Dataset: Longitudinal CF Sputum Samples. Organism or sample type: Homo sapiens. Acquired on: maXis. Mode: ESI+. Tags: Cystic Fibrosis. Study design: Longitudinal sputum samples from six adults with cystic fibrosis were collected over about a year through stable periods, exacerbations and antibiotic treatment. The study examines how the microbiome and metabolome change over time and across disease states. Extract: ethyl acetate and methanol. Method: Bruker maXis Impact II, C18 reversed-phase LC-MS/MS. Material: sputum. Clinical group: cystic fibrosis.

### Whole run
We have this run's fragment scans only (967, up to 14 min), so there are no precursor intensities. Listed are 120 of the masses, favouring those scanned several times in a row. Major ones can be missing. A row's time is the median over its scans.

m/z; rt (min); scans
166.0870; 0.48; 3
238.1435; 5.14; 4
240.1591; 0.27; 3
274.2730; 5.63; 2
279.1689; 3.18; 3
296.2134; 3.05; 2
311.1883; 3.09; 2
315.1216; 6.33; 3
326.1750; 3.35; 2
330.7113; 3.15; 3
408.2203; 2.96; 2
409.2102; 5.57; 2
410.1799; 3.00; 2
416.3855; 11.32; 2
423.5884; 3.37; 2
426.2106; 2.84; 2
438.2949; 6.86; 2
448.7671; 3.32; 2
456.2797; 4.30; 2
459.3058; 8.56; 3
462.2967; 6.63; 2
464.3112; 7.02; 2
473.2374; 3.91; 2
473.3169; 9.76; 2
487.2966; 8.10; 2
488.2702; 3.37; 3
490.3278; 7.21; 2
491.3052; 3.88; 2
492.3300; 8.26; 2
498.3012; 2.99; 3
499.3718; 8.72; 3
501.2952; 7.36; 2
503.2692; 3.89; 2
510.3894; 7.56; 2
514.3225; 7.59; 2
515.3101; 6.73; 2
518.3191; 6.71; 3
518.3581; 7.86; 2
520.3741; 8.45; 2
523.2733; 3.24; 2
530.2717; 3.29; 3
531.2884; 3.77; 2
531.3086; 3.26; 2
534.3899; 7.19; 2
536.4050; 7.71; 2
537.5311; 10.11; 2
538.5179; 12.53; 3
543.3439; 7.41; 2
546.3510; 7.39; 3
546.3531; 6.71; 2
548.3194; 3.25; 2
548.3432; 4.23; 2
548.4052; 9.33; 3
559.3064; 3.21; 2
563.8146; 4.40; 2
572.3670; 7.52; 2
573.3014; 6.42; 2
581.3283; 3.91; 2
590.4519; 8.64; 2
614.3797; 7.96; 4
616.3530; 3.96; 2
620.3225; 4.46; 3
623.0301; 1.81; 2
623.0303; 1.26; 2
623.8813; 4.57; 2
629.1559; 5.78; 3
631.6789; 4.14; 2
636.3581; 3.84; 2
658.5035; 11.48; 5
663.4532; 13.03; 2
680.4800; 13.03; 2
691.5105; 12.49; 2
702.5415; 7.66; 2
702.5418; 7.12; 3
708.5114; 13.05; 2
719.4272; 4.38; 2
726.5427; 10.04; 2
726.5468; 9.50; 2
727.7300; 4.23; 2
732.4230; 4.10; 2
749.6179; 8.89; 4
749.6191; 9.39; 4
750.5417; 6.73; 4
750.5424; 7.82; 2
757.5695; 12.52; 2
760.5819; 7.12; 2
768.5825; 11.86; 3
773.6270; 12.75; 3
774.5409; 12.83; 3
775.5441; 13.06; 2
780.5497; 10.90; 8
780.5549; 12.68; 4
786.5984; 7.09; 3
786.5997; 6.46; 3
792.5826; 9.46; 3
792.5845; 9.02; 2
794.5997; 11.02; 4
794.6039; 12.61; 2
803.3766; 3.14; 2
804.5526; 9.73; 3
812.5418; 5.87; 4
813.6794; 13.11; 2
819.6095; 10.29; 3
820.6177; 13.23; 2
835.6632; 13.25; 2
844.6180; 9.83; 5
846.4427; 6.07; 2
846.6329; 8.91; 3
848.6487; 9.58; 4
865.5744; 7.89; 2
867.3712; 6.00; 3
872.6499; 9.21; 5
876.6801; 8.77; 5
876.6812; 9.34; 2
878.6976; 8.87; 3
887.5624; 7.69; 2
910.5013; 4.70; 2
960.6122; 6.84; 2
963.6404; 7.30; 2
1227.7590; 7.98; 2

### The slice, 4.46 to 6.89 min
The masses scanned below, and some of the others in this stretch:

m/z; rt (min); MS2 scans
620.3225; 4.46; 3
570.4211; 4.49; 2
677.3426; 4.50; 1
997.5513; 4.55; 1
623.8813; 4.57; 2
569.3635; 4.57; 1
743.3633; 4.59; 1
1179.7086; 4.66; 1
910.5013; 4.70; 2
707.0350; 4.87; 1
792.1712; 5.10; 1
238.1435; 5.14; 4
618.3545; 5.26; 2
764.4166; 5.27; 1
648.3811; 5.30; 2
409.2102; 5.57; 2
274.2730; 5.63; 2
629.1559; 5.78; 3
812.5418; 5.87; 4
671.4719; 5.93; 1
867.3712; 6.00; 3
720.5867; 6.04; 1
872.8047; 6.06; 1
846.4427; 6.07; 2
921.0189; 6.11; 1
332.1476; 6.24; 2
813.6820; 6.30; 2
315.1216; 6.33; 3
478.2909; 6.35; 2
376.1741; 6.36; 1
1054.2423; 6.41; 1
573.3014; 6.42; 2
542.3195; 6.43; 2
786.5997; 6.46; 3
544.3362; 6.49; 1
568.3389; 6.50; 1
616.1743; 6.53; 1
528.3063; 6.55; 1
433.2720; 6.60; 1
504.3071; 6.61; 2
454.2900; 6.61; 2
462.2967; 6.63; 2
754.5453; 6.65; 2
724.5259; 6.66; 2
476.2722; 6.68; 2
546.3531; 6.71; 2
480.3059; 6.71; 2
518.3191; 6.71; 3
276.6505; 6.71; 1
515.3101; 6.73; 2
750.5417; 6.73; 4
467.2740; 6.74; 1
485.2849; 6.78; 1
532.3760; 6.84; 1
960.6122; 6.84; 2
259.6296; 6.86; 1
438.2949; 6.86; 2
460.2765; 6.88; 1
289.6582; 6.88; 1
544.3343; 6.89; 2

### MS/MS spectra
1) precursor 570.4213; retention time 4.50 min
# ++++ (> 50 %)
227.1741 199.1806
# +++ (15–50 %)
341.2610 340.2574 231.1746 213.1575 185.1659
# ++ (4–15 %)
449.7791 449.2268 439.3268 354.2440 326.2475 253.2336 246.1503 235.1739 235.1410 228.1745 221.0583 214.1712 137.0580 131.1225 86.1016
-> Assigned ions: 340.2574 C18H34N3O3+, 227.1741 C12H23N2O2+, 199.1806 C11H23N2O+. C29H56N5O6+; most likely C29H55N5O6 as [M+H]+. No structure assigned.

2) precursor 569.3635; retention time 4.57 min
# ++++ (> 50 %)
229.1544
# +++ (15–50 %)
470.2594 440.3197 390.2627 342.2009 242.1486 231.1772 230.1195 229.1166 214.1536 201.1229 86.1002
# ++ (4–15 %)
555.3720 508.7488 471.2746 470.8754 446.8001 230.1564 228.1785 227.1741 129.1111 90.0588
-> Best ion formula, uncertain: C27H49N6O7+. A better scan would help confirm this.

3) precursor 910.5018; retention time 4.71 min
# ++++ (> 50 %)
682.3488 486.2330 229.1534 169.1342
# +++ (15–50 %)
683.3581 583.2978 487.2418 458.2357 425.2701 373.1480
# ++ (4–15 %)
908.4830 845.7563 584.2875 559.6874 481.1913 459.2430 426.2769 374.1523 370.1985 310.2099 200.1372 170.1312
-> By mass alone: 169.1342 C9H17N2O+.

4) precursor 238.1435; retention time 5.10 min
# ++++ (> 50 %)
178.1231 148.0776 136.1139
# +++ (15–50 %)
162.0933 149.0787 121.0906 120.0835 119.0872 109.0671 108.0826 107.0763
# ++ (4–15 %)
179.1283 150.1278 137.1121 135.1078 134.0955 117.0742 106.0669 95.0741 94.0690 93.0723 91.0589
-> Best ion formula, uncertain: C13H20NO3+. A better scan would help confirm this. Some main peaks are unassigned, so the spectrum may be mixed.

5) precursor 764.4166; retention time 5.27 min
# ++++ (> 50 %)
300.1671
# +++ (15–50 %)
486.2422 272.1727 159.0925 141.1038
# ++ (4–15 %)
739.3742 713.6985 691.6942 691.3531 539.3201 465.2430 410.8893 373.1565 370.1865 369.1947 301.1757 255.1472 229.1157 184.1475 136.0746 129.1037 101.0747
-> Best ion formula, uncertain: C43H54N7O6+. A better scan would help confirm this.
Candidates for C43H53N7O6 [M+H]+, with the chance of each: CC(C)CC(NC(=O)C(CC(C)C)NC(=O)C(Cc1c[nH]c2ccccc12)NC(=O)C(Cc1ccccc1)NC(=O)C(N)Cc1c[nH]c2ccccc12)C(=O)O, p=0.07; CCC(C)C(NC(=O)C(N)Cc1c[nH]c2ccccc12)C(=O)NC(Cc1c[nH]c2ccccc12)C(=O)NC(CC(C)C)C(=O)NC(Cc1ccccc1)C(=O)O (in silico), p=0.06; CCC(C)C(NC(=O)C(N)Cc1c[nH]c2ccccc12)C(=O)NC(Cc1ccccc1)C(=O)NC(CC(C)C)C(=O)NC(Cc1c[nH]c2ccccc12)C(=O)O (in silico), p=0.04; other, p=0.83

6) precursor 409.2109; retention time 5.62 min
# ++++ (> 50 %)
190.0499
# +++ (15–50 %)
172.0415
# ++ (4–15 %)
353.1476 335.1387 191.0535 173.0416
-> Best ion formula, uncertain: C24H29N2O4+. A better scan would help confirm this.

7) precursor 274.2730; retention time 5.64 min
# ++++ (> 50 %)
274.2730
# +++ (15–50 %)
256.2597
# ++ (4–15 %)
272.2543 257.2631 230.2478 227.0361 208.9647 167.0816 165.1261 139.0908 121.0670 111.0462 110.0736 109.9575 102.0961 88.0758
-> Assigned product ions: 230.2478 C14H32NO+, 88.0758 C4H10NO+. Best ion formula, uncertain: C16H36NO2+.

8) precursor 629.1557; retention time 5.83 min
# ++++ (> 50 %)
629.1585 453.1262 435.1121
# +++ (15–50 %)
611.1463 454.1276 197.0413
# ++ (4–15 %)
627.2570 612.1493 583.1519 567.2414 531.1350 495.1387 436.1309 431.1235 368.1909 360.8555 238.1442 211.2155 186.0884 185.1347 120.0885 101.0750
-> Losses from the precursor: H2O to 611.1463, CH2O2 to 583.1519, C6H8O6 to 453.1262.

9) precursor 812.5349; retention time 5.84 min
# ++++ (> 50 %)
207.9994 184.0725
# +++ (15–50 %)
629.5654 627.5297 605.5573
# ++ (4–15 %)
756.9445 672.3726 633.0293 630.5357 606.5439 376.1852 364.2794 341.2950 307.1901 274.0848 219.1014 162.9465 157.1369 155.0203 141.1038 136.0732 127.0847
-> A weak lead: PS 38:4, C44H78NO10P, [M+H]+. A better scan would help confirm this.

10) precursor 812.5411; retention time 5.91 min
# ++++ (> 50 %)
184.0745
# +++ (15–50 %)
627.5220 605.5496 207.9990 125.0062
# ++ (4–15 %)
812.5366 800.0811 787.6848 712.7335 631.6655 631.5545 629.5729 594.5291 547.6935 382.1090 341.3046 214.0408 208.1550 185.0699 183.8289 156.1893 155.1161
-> Assigned product ions: 605.5496 C39H73O4+, 341.3046 C21H41O3+, 208.1550 C9H22NO4+, 207.9990 C5H7NO6P+. Composition C44H79NO10P+; not identified further. Likely class: Glycerophospholipids.

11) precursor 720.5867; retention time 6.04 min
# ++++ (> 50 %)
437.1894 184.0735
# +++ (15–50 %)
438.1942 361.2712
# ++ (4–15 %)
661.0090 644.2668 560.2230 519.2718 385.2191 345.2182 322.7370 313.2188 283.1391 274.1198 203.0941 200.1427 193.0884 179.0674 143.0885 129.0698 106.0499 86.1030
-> ether phosphatidylcholine; PC O-32:0; C40H82NO7P; [M+H]+. Sum composition; the individual chains are not resolved.

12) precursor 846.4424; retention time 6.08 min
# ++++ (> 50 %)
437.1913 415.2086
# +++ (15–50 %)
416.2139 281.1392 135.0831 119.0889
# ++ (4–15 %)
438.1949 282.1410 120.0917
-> Best ion formula, uncertain: C48H64NO12+. This ion alone may not settle the call.

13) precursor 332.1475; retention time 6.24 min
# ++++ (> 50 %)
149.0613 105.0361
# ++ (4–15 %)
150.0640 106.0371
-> Composition C18H22NO5+; not identified further. A better scan would help confirm this. Some main peaks are unassigned, so the spectrum may be mixed.

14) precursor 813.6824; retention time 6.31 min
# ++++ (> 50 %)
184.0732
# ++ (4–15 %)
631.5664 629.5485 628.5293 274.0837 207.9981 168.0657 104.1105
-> Fragments are those of a sphingomyelin. Mass fits SM 42:2;O2, C47H93N2O6P, as [M+H]+.

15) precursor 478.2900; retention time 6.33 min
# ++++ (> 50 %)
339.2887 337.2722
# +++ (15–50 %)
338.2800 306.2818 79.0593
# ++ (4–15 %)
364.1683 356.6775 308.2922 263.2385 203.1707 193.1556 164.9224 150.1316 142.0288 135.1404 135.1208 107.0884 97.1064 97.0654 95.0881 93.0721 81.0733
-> Lipid: LPE 18:2 (C23H44NO7P, [M+H]+). Double-bond position and branching are not determined.

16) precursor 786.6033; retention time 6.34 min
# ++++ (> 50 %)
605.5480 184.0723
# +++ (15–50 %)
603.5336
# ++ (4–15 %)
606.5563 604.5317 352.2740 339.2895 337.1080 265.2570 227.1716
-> Composition C44H85NO8P+; not identified further. Likely class: Glycerophospholipids.

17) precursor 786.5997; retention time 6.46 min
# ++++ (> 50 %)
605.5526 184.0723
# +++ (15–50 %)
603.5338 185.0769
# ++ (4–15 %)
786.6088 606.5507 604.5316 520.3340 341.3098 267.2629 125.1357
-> PC 36:2, C44H84NO8P, [M+H]+; phosphatidylcholine by its class-specific fragments.

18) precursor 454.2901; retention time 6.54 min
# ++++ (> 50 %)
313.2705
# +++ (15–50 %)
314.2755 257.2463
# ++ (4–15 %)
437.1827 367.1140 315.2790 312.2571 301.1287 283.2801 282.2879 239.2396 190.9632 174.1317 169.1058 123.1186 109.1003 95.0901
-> Assigned product ions: 313.2705 C19H37O3+, 257.2463 C16H33O2+, 109.1003 C8H13+. Level 3: LPE 16:0 | C21H44NO7P | [M+H]+. Branching and the place of the chain on the backbone are not determined.

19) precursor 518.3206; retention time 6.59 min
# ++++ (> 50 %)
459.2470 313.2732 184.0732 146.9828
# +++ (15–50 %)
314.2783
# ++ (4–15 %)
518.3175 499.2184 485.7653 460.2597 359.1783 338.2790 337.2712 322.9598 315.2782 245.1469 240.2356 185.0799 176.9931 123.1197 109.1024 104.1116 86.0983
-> Composition C24H50NNaO7P+; not identified further. Likely class: Glycerophospholipids.

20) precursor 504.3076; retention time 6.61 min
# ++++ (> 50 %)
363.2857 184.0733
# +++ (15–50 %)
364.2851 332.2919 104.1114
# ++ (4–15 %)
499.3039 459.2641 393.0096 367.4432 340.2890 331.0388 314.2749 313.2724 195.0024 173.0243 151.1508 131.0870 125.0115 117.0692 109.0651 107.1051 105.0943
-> Composition C25H47NO7P+; not identified further. Likely class: Glycerophospholipids.

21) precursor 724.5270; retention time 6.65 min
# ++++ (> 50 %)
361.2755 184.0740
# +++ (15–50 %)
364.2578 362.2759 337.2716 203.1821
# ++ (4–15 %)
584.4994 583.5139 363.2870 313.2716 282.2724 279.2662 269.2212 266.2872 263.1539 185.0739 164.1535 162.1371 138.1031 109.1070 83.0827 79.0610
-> Composition C41H75NO7P+; not identified further. Likely class: Glycerophospholipids.

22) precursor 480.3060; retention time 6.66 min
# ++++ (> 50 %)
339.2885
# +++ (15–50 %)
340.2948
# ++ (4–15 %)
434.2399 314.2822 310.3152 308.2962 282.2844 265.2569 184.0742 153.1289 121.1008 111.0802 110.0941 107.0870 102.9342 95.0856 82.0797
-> Fragment formulas: 339.2885 C21H39O3+, 314.2822 C22H36N+, 308.2962 C20H38NO+. Level 3: LPE 18:1 | C23H46NO7P | [M+H]+.

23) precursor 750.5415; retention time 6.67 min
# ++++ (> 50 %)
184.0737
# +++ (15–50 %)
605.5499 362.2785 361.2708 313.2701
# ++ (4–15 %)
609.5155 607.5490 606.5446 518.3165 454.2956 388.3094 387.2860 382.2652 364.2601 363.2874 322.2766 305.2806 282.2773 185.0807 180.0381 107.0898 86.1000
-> Best ion formula, uncertain: C43H77NO7P+. Likely class: Glycerophospholipids.

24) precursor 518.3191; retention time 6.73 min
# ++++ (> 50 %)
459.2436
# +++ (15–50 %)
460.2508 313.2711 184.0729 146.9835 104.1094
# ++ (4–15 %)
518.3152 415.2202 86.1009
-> Peaks explained: 459.2436 C21H41NaO7P+, 415.2202 C19H37NaO6P+, 313.2711 C19H37O3+, 146.9835 C4H4O4P+. Composition C24H50NNaO7P+; not identified further. Likely class: Glycerophospholipids.

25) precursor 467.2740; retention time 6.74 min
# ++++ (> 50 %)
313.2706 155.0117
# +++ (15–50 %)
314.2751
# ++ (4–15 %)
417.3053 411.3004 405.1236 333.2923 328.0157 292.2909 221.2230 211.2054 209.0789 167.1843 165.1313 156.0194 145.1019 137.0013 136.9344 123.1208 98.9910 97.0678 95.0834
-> Assigned product ions: 313.2706 C19H37O3+, 211.2054 C14H27O+, 209.0789 C11H13O4+, 145.1019 C11H13+. Best ion formula, uncertain: C22H44O8P+. Likely class: Glycerophospholipids.

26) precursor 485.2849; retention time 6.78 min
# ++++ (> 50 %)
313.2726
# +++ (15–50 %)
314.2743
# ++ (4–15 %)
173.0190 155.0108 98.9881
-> Peaks explained: 313.2726 C19H37O3+, 155.0108 C3H8O5P+. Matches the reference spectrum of LPG 16:0: C22H45O9P, ion [M+H]+. Compound class: lysophosphatidylglycerol.

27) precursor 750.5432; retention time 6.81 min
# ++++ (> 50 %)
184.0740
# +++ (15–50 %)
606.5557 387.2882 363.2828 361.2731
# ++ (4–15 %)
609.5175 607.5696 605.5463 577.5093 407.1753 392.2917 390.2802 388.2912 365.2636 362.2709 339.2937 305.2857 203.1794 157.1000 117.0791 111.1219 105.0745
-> Composition C43H77NO7P+; not identified further. Likely class: Glycerophospholipids.

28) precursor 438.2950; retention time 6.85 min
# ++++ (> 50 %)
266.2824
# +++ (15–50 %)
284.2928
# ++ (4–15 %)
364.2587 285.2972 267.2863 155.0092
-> Fragments: 364.2587 C18H39NO4P+, 284.2928 C18H38NO+, 266.2824 C18H36N+, 155.0092 C3H8O5P+. Lipid LPE O-16:1 (C21H44NO6P, [M+H]+), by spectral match. The chain is known only by its carbons and double bonds. Belongs to ether lysophosphatidylethanolamine.

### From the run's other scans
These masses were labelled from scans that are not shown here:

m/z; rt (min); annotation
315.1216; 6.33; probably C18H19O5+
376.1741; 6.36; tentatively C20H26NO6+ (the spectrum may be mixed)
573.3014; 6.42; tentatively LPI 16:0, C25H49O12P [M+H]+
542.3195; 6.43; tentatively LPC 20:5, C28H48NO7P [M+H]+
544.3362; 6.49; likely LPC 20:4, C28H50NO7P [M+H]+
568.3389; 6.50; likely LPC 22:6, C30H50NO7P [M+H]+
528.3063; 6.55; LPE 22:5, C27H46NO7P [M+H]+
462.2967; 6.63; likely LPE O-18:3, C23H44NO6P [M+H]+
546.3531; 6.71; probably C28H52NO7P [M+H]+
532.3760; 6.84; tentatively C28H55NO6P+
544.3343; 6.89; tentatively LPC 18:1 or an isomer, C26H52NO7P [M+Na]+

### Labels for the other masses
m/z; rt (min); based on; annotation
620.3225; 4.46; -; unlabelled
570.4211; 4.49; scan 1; probably C29H55N5O6 [M+H]+
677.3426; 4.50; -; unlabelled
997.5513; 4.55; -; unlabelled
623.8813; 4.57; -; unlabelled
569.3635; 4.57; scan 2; tentatively C27H49N6O7+
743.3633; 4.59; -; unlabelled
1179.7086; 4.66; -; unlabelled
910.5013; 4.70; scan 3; unlabelled
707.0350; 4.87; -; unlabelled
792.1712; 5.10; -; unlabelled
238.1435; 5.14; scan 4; tentatively C13H20NO3+ (the spectrum may be mixed)
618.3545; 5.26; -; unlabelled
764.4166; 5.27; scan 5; tentatively C43H54N7O6+
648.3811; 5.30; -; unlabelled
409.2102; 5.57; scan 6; tentatively C24H29N2O4+
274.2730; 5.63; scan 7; tentatively C16H36NO2+
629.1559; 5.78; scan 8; unlabelled
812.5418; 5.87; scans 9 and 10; tentatively PS 38:4, C44H78NO10P [M+H]+
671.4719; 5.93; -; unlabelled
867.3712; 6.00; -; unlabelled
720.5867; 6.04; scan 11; PC O-32:0, C40H82NO7P [M+H]+
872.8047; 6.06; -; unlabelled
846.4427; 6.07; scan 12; tentatively C48H64NO12+
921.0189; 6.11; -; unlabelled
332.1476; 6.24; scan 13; probably C18H22NO5+ (the spectrum may be mixed)
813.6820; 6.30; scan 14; SM 42:2;O2, C47H93N2O6P [M+H]+
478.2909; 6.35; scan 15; LPE 18:2, C23H44NO7P [M+H]+
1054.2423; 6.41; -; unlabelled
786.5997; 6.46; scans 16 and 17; PC 36:2, C44H84NO8P [M+H]+
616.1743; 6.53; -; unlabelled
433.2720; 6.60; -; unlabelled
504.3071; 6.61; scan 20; C25H47NO7P+
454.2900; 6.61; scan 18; LPE 16:0, C21H44NO7P [M+H]+
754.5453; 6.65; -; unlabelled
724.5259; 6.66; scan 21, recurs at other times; C41H75NO7P+ (perhaps background, or a peak's tail)
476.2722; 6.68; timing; probably [M+Na]+ of the molecule that gives 454.2900 (LPE 16:0)
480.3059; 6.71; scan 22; LPE 18:1, C23H46NO7P [M+H]+
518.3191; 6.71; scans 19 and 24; C24H50NNaO7P+
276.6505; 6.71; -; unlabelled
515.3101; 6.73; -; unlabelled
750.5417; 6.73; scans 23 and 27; tentatively C43H77NO7P+
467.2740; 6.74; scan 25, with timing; probably [M+H-H2O]+ of the molecule that gives 485.2849 (putatively LPG 16:0)
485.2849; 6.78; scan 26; putatively LPG 16:0, C22H45O9P [M+H]+
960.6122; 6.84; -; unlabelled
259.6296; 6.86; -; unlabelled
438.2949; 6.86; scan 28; putatively LPE O-16:1, C21H44NO6P [M+H]+
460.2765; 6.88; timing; probably [M+Na]+ of the molecule that gives 438.2949 (putatively LPE O-16:1)
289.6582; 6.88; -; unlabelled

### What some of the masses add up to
- At 6.61 min, 2 masses probably come from one molecule, LPE 16:0 (C21H44NO7P): 454.2900 [M+H]+ and 476.2722 [M+Na]+.
- At 6.78 min, 2 masses probably come from one molecule, putatively LPG 16:0 (C22H45O9P): 485.2849 [M+H]+ and 467.2740 [M+H-H2O]+.
- At 6.86 min, 2 masses probably come from one molecule, putatively LPE O-16:1 (C21H44NO6P): 438.2949 [M+H]+ and 460.2765 [M+Na]+.